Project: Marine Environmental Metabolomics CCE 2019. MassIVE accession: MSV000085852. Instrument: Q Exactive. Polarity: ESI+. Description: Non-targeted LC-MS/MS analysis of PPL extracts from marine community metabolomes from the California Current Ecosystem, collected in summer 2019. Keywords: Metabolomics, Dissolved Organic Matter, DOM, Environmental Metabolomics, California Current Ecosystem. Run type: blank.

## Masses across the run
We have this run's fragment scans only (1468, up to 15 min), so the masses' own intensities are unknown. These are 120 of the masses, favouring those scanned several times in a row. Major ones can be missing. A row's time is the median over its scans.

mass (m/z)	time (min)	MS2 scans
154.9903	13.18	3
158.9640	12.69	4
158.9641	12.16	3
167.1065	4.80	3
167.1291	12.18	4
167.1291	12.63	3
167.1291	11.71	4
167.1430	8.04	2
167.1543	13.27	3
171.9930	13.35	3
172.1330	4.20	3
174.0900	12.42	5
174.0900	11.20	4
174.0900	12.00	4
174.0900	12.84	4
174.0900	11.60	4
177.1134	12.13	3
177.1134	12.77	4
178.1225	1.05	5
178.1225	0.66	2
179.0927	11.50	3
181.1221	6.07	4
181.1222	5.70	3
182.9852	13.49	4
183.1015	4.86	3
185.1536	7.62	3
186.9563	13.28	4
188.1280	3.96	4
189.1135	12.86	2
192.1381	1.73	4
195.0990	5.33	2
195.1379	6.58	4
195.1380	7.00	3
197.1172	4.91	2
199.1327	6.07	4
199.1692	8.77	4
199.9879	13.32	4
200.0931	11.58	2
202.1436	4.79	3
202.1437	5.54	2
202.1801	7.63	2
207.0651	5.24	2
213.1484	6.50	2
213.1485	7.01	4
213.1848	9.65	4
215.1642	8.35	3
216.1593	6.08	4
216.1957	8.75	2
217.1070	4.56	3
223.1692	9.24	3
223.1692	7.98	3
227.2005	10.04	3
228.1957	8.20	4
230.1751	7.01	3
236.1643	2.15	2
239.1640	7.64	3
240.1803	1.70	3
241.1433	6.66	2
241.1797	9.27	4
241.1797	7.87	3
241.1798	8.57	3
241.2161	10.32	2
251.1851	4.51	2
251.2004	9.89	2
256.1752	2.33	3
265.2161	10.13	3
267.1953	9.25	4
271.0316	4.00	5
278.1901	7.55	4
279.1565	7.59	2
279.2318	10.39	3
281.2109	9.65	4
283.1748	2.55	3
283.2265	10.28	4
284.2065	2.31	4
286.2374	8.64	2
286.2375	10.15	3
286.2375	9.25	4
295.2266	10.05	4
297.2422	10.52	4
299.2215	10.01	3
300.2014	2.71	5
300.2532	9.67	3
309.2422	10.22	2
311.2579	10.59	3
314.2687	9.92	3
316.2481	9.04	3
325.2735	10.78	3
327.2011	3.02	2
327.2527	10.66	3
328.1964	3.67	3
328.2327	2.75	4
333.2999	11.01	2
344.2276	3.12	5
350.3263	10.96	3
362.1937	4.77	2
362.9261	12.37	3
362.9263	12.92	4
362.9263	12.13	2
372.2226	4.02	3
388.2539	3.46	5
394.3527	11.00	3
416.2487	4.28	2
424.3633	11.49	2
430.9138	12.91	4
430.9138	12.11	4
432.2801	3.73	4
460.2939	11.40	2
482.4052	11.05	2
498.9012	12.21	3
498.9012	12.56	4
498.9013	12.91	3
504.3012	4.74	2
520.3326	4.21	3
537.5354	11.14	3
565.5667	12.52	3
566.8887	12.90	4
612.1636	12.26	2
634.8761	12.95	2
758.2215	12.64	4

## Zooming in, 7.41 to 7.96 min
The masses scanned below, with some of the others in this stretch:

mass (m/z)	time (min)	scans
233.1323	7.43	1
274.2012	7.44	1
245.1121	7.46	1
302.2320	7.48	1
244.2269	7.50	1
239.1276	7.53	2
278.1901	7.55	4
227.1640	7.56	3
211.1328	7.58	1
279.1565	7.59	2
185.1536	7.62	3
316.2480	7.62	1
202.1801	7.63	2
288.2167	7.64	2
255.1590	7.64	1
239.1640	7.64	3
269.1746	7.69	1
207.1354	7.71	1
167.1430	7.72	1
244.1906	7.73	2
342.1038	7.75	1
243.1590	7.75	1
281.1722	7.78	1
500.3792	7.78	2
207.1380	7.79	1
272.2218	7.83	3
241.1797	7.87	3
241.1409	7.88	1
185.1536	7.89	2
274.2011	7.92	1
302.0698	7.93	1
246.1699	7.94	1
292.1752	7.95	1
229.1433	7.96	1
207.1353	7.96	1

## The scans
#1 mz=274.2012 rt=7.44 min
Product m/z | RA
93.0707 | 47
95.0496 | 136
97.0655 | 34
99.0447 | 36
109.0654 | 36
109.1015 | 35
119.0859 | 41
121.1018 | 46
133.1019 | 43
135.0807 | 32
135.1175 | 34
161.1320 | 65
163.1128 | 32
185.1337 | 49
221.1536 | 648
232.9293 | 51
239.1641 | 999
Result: C14H28NO4+; most likely C14H24O4 as [M+NH4]+. No structure assigned. Estimated probability 0.99.
Peak formulas, by exact mass: 93.0707 C7H9+; 95.0496 C6H7O+; 119.0859 C9H11+; 121.1018 C9H13+; 133.1019 C10H13+; 161.1320 C12H17+; 185.1337 C14H17+; 221.1536 C14H21O2+ (2 H2O + NH3 lost); 239.1641 C14H23O3+ (H2O + NH3 lost)

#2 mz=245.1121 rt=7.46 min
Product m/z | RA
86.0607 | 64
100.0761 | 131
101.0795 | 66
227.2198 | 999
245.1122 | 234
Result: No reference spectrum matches. Formula: undetermined. By mass alone: 100.0761 C5H10NO+, 86.0607 C4H8NO+.

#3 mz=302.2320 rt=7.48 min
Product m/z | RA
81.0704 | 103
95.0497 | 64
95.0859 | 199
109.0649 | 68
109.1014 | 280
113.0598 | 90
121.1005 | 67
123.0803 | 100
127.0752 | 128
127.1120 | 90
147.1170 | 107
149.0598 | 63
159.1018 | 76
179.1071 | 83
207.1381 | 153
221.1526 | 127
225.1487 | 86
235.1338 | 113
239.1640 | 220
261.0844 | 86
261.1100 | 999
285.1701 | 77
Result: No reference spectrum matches. Formula: undetermined. By mass alone: 159.1018 C8H15O3+, 127.1120 C8H15O+, 113.0598 C6H9O2+, 109.1014 C8H13+, 95.0859 C7H11+, 95.0497 C6H7O+, 81.0704 C6H9+.

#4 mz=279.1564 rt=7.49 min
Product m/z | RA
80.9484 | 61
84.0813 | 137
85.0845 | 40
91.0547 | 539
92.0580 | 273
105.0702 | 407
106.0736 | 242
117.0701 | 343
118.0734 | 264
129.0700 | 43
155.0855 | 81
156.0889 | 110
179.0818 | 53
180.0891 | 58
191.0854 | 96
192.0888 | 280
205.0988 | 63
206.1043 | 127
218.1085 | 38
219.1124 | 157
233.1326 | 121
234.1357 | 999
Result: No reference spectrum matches. Formula: undetermined. Neutral losses: CH3NO to 234.1357. By mass alone: 84.0813 C5H10N+.

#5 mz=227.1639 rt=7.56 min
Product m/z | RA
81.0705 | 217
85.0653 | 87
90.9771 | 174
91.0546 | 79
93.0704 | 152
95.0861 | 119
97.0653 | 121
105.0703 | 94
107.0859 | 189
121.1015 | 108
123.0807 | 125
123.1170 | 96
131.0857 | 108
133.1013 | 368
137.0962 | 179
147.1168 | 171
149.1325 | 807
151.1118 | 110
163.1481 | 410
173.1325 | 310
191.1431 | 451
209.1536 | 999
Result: C13H23O3+; most likely C13H22O3 as [M+H]+. No structure assigned. Estimated probability 0.87.
Peak formulas, by exact mass: 81.0705 C6H9+; 85.0653 C5H9O+; 91.0546 C7H7+; 93.0704 C7H9+; 95.0861 C7H11+; 97.0653 C6H9O+; 105.0703 C8H9+; 107.0859 C8H11+; 121.1015 C9H13+; 123.0807 C8H11O+; 123.1170 C9H15+; 131.0857 C10H11+; 133.1013 C10H13+; 137.0962 C9H13O+ (C4H10O2 lost); 147.1168 C11H15+; 149.1325 C11H17+ (C2H6O3 lost); 151.1118 C10H15O+ (C3H8O2 lost); 163.1481 C12H19+ (CH2O2 + H2O lost); 173.1325 C13H17+ (3 H2O lost); 191.1431 C13H19O+ (2 H2O lost); 209.1536 C13H21O2+ (H2O lost)
Structure candidates for C13H22O3 [M+H]+, most likely first: tridecane-2,7,12-trione, CC(=O)CCCCC(=O)CCCCC(C)=O (0.10); not listed (0.90)

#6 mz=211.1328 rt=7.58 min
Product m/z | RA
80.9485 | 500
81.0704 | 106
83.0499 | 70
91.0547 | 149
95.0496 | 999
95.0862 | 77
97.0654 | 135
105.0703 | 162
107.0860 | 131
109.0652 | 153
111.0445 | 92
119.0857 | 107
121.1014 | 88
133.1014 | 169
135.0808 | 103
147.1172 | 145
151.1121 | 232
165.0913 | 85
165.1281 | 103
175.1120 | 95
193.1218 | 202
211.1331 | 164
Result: C12H19O3+; most likely C12H18O3 as [M+H]+. No structure assigned. Estimated probability 0.72.
Peak formulas, by exact mass: 81.0704 C6H9+; 83.0499 C5H7O+; 91.0547 C7H7+; 95.0496 C6H7O+; 95.0862 C7H11+; 97.0654 C6H9O+; 105.0703 C8H9+; 107.0860 C8H11+; 109.0652 C7H9O+; 111.0445 C6H7O2+; 119.0857 C9H11+ (C3H8O3 lost); 121.1014 C9H13+ (C3H6O3 lost); 133.1014 C10H13+ (C2H6O3 lost); 135.0808 C9H11O+ (C3H8O2 lost); 147.1172 C11H15+ (CH2O2 + H2O lost); 151.1121 C10H15O+ (C2H4O2 lost); 165.0913 C10H13O2+ (C2H6O lost); 165.1281 C11H17O+ (CH2O2 lost); 175.1120 C12H15O+ (2 H2O lost); 211.1331 C12H19O3+ precursor

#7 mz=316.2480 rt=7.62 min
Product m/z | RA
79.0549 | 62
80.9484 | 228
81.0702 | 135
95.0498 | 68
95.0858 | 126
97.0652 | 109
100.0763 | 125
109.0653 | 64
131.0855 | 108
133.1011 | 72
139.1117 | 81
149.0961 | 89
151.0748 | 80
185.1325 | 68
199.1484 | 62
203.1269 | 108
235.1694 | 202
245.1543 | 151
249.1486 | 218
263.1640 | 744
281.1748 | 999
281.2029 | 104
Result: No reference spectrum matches. Formula: undetermined. By mass alone: 139.1117 C9H15O+, 109.0653 C7H9O+, 100.0763 C5H10NO+, 97.0652 C6H9O+, 95.0858 C7H11+, 95.0498 C6H7O+, 81.0702 C6H9+, 79.0549 C6H7+.

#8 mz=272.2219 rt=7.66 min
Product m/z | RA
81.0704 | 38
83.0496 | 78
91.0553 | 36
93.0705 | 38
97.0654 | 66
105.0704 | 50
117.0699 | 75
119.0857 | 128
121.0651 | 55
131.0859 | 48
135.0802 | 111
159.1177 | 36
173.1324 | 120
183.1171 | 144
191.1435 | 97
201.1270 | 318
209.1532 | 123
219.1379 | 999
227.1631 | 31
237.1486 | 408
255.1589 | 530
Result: C15H30NO3+; most likely C15H26O3 as [M+NH4]+. No structure assigned. Some main peaks are unassigned, so the spectrum may be mixed.

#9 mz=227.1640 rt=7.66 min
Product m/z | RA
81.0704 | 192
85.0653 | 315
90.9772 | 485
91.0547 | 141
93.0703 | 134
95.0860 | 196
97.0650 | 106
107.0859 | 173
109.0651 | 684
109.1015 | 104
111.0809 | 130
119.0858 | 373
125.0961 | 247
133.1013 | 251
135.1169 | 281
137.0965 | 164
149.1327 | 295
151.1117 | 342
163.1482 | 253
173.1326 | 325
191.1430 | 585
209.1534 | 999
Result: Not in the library, but it fragments like 7-methylidene-10-oxo-4-propan-2-ylundec-5-enoic acid (C=C(C=CC(CCC(=O)O)C(C)C)CCC(C)=O) offset by -26.0157 = -C2H2. Likely C13H22O3, observed as [M+H]+. The formula is firmer than the structure.
Peak formulas, by exact mass: 81.0704 C6H9+; 85.0653 C5H9O+; 93.0703 C7H9+; 95.0860 C7H11+; 97.0650 C6H9O+; 107.0859 C8H11+; 109.0651 C7H9O+; 109.1015 C8H13+; 111.0809 C7H11O+; 119.0858 C9H11+; 133.1013 C10H13+; 135.1169 C10H15+ (C3H8O3 lost); 137.0965 C9H13O+ (C4H10O2 lost); 149.1327 C11H17+ (C2H6O3 lost); 151.1117 C10H15O+ (C3H8O2 lost); 163.1482 C12H19+ (CH2O2 + H2O lost); 173.1326 C13H17+ (3 H2O lost); 191.1430 C13H19O+ (2 H2O lost); 209.1534 C13H21O2+ (H2O lost)

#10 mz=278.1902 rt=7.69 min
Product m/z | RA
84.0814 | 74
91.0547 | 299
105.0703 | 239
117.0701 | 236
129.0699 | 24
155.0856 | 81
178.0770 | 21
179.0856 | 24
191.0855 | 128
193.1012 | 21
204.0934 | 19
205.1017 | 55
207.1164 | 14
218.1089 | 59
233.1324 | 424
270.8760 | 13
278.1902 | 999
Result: Ion formula C20H24N+; adduct and structure open. Estimated probability 1.00. Class: Dibenzocycloheptenes.
Peak formulas, by exact mass: 84.0814 C5H10N+; 91.0547 C7H7+; 105.0703 C8H9+; 117.0701 C9H9+; 129.0699 C10H9+; 155.0856 C12H11+; 179.0856 C14H11+ (C6H13N lost); 191.0855 C15H11+ (C5H13N lost); 193.1012 C15H13+ (C5H11N lost); 205.1017 C16H13+ (C4H11N lost); 218.1089 C17H14+•; 233.1324 C18H17+ (C2H7N lost); 278.1902 C20H24N+ precursor

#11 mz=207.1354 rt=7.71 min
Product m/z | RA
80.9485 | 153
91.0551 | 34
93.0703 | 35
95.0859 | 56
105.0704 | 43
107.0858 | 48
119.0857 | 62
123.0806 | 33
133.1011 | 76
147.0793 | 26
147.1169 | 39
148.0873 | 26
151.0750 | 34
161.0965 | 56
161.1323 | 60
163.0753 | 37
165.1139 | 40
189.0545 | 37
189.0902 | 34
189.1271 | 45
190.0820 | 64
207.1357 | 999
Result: Ion formula C11H20NaO2+; adduct and structure open. This ion alone may not settle the call.

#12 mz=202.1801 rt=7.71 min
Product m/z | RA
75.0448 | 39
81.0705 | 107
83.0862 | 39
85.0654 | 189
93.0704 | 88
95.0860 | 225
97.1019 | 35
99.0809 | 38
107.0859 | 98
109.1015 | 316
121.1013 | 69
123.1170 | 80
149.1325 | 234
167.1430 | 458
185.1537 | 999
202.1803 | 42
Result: Ion formula C11H24NO2+; adduct and structure open. Estimated probability 1.00.
Peak formulas, by exact mass: 81.0705 C6H9+; 85.0654 C5H9O+; 93.0704 C7H9+; 95.0860 C7H11+; 107.0859 C8H11+; 109.1015 C8H13+; 121.1013 C9H13+; 123.1170 C9H15+; 149.1325 C11H17+ (2 H2O + NH3 lost); 167.1430 C11H19O+ (H2O + NH3 lost); 185.1537 C11H21O2+ (NH3 lost); 202.1803 C11H24NO2+ precursor

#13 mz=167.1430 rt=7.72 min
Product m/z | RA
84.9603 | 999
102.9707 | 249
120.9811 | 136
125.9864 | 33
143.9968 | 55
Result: Ion formula C11H19O+; adduct and structure open. This scan alone may not settle the call. Some main peaks are unassigned, so the spectrum may be mixed.

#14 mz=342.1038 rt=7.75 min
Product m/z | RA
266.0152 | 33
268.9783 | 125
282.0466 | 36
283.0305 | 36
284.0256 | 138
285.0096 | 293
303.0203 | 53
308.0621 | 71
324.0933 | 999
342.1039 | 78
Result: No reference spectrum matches. Formula candidates: C21H13FN3O+ 0.44; C15H21ClN3O2S+ 0.33. Neutral losses: H2O to 324.0933.

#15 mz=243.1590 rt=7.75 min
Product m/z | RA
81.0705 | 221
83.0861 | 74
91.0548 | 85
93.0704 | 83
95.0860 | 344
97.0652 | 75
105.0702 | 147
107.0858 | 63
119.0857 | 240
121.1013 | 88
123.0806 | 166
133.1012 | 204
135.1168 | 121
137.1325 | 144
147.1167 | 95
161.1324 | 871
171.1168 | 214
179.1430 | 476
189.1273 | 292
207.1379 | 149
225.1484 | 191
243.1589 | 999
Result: C13H23O4+; most likely C13H22O4 as [M+H]+. No structure assigned. Estimated probability 0.97. Class: Fatty Acyls.
Peak formulas, by exact mass: 81.0705 C6H9+; 83.0861 C6H11+; 91.0548 C7H7+; 93.0704 C7H9+; 95.0860 C7H11+; 97.0652 C6H9O+; 105.0702 C8H9+; 107.0858 C8H11+; 119.0857 C9H11+; 121.1013 C9H13+; 123.0806 C8H11O+; 133.1012 C10H13+; 135.1168 C10H15+; 137.1325 C10H17+; 147.1167 C11H15+; 161.1324 C12H17+; 171.1168 C13H15+; 179.1430 C12H19O+ (CH2O2 + H2O lost); 189.1273 C13H17O+ (3 H2O lost); 207.1379 C13H19O2+ (2 H2O lost); 225.1484 C13H21O3+ (H2O lost); 243.1589 C13H23O4+ precursor

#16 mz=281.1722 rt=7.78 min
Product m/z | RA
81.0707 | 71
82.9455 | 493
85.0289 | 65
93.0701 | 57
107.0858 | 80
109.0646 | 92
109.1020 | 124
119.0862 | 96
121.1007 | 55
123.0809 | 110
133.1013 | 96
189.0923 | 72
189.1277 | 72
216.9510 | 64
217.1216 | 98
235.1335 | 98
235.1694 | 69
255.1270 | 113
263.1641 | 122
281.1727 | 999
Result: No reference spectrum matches. Formula: undetermined. By mass alone: 85.0289 C4H5O2+.

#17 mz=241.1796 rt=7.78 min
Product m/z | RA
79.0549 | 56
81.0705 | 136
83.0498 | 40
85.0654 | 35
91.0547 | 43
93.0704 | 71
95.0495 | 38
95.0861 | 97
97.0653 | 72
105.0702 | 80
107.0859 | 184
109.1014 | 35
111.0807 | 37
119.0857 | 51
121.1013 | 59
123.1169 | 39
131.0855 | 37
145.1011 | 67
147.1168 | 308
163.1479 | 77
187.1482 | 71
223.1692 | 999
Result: C14H25O3+; most likely C14H24O3 as [M+H]+. No structure assigned. Estimated probability 0.94.
Peak formulas, by exact mass: 79.0549 C6H7+; 81.0705 C6H9+; 91.0547 C7H7+; 93.0704 C7H9+; 95.0861 C7H11+; 97.0653 C6H9O+; 105.0702 C8H9+; 107.0859 C8H11+; 119.0857 C9H11+; 121.1013 C9H13+; 145.1011 C11H13+; 147.1168 C11H15+; 163.1479 C12H19+ (C2H6O3 lost); 187.1482 C14H19+ (3 H2O lost); 223.1692 C14H23O2+ (H2O lost)

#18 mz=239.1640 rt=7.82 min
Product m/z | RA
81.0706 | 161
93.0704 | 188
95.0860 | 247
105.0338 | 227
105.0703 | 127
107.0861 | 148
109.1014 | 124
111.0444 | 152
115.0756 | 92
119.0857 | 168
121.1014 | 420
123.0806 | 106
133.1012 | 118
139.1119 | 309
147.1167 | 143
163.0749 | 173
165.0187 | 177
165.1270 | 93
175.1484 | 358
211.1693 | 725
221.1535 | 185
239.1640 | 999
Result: Ion formula C14H23O3+; adduct and structure open. Estimated probability 0.99.
Peak formulas, by exact mass: 81.0706 C6H9+; 93.0704 C7H9+; 95.0860 C7H11+; 105.0338 C7H5O+; 105.0703 C8H9+; 107.0861 C8H11+; 109.1014 C8H13+; 111.0444 C6H7O2+; 115.0756 C6H11O2+; 119.0857 C9H11+; 121.1014 C9H13+; 123.0806 C8H11O+; 133.1012 C10H13+; 139.1119 C9H15O+; 147.1167 C11H15+ (C3H8O3 lost); 165.1270 C11H17O+ (C3H6O2 lost); 175.1484 C13H19+ (CH2O2 + H2O lost); 211.1693 C13H23O2+ (CO lost); 221.1535 C14H21O2+ (H2O lost); 239.1640 C14H23O3+ precursor

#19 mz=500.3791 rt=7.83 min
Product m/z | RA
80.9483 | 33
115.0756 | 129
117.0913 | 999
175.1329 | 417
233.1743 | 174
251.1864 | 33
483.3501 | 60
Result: [M+NH4]+ of C24H50O9, probably PPG (8), CC(O)COC(C)COC(C)COC(C)COC(C)COC(C)COC(C)COC(C)CO. Estimated probability 0.77. Class: Organooxygen compounds.
Peak formulas, by exact mass: 115.0756 C6H11O2+; 117.0913 C6H13O2+; 175.1329 C9H19O3+
Structure candidates for C24H50O9 [M+NH4]+, most likely first: PPG (8), CC(O)COC(C)COC(C)COC(C)COC(C)COC(C)COC(C)COC(C)CO (0.77); OCCCOCCCOCCCOCCCOCCCOCCCOCCCOCCCO (0.05); CC(O)COC(C)COC(C)COC(C)COCC(C)OCC(C)OCC(C)OCC(C)O (0.04); not listed (0.14)

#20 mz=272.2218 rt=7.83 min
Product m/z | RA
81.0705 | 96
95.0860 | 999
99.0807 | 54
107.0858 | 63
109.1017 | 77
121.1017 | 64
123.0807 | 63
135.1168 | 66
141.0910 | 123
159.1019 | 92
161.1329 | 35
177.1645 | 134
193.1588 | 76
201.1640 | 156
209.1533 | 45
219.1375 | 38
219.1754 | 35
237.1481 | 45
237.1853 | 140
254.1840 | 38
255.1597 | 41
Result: C15H30NO3+; most likely C15H26O3 as [M+NH4]+. No structure assigned. Estimated probability 0.91.
Peak formulas, by exact mass: 81.0705 C6H9+; 95.0860 C7H11+; 99.0807 C6H11O+; 107.0858 C8H11+; 109.1017 C8H13+; 121.1017 C9H13+; 123.0807 C8H11O+; 135.1168 C10H15+; 141.0910 C8H13O2+; 159.1019 C8H15O3+; 177.1645 C13H21+; 193.1588 C13H21O+; 201.1640 C15H21+; 209.1533 C13H21O2+; 237.1853 C15H25O2+ (H2O + NH3 lost)

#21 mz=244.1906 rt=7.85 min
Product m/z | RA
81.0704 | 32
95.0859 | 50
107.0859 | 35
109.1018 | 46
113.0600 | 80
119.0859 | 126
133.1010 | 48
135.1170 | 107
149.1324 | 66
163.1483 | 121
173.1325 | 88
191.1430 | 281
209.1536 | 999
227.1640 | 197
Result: C13H26NO3+; most likely C13H22O3 as [M+NH4]+. No structure assigned. Estimated probability 0.98.
Peak formulas, by exact mass: 95.0859 C7H11+; 109.1018 C8H13+; 113.0600 C6H9O2+; 119.0859 C9H11+; 133.1010 C10H13+; 135.1170 C10H15+; 149.1324 C11H17+; 163.1483 C12H19+; 173.1325 C13H17+; 191.1430 C13H19O+ (2 H2O + NH3 lost); 209.1536 C13H21O2+ (H2O + NH3 lost); 227.1640 C13H23O3+ (NH3 lost)

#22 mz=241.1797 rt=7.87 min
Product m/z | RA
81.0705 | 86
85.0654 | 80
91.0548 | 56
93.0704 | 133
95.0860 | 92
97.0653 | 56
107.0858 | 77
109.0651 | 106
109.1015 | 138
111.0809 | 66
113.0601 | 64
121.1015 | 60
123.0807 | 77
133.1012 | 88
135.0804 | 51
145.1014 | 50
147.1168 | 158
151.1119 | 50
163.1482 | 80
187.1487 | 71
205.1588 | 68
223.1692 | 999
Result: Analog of FA 18:2;O; mass difference -56.0626, -C4H8. Formula C14H24O3, [M+H]+. Most simply C4H8 fewer (shorter chain), position undetermined. The scaffold is a hypothesis.
Peak formulas, by exact mass: 81.0705 C6H9+; 91.0548 C7H7+; 93.0704 C7H9+; 95.0860 C7H11+; 97.0653 C6H9O+; 107.0858 C8H11+; 109.0651 C7H9O+; 109.1015 C8H13+; 111.0809 C7H11O+; 121.1015 C9H13+; 123.0807 C8H11O+; 145.1014 C11H13+; 147.1168 C11H15+; 151.1119 C10H15O+ (C4H10O2 lost); 163.1482 C12H19+ (C2H6O3 lost); 187.1487 C14H19+ (3 H2O lost); 205.1588 C14H21O+ (2 H2O lost); 223.1692 C14H23O2+ (H2O lost)

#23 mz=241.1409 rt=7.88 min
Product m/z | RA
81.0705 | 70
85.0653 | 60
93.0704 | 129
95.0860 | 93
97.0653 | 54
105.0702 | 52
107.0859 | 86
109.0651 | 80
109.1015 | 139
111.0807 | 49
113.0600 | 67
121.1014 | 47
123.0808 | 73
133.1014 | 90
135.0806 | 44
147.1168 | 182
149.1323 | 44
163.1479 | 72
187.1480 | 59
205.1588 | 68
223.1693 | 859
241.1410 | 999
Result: Ion formula C11H22NaO4+; adduct and structure open. This ion alone may not settle the call.

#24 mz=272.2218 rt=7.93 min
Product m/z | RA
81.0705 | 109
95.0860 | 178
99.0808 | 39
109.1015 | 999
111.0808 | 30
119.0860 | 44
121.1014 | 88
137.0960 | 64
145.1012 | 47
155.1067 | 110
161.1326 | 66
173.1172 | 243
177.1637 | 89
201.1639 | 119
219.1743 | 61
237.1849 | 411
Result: C15H30NO3+; most likely C15H26O3 as [M+NH4]+. No structure assigned. Estimated probability 0.92.
Peak formulas, by exact mass: 81.0705 C6H9+; 95.0860 C7H11+; 109.1015 C8H13+; 119.0860 C9H11+; 121.1014 C9H13+; 137.0960 C9H13O+; 145.1012 C11H13+; 155.1067 C9H15O2+; 161.1326 C12H17+; 173.1172 C9H17O3+ (C6H13N lost); 177.1637 C13H21+; 201.1639 C15H21+; 219.1743 C15H23O+ (2 H2O + NH3 lost); 237.1849 C15H25O2+ (H2O + NH3 lost)

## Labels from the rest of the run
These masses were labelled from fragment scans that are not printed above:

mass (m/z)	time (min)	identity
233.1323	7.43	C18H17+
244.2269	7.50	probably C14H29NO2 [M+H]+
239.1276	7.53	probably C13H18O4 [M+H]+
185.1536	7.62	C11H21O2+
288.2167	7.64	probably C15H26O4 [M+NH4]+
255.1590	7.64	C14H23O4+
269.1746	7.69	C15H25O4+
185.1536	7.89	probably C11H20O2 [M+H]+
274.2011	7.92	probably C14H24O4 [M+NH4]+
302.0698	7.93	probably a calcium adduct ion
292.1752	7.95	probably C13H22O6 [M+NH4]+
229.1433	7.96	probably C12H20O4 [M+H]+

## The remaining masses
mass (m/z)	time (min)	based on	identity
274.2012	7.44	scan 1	probably C14H24O4 [M+NH4]+
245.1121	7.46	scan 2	unknown
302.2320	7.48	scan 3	unknown
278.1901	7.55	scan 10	C20H24N+
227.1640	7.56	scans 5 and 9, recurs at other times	probably C13H22O3 [M+H]+ (perhaps background, or a peak's tail)
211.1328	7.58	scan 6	probably C12H18O3 [M+H]+
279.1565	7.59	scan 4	unknown
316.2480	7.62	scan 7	unknown
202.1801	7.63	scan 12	C11H24NO2+
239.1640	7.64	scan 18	C14H23O3+
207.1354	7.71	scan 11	probably C11H20NaO2+
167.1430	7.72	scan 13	probably C11H19O+ (the spectrum may be mixed)
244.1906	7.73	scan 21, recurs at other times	probably C13H22O3 [M+NH4]+ (perhaps background, or a peak's tail)
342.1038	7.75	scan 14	unknown
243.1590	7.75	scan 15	probably C13H22O4 [M+H]+
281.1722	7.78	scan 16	unknown
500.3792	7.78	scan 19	likely PPG (8), C24H50O9 [M+NH4]+, usually a lab contaminant
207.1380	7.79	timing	probably [M+H-2H2O]+ of the molecule that gives 243.1590 (C13H22O4)
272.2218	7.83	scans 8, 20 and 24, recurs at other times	probably C15H26O3 [M+NH4]+ (the spectrum may be mixed) (perhaps background, or a peak's tail)
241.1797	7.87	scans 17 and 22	probably C14H24O3 [M+H]+
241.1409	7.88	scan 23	probably C11H22NaO4+
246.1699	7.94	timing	probably [M+NH4]+ of the molecule that gives 229.1433 (C12H20O4)
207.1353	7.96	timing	probably [M+Na]+ of the molecule that gives 185.1536 (C11H20O2)

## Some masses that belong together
- At 7.75 min, 2 masses probably come from one molecule, C13H22O4: 243.1590 [M+H]+ and 207.1380 [M+H-2H2O]+.
- At 7.89 min, 2 masses probably come from one molecule, C11H20O2: 185.1536 [M+H]+ and 207.1353 [M+Na]+.
- At 7.96 min, 2 masses probably come from one molecule, C12H20O4: 229.1433 [M+H]+ and 246.1699 [M+NH4]+.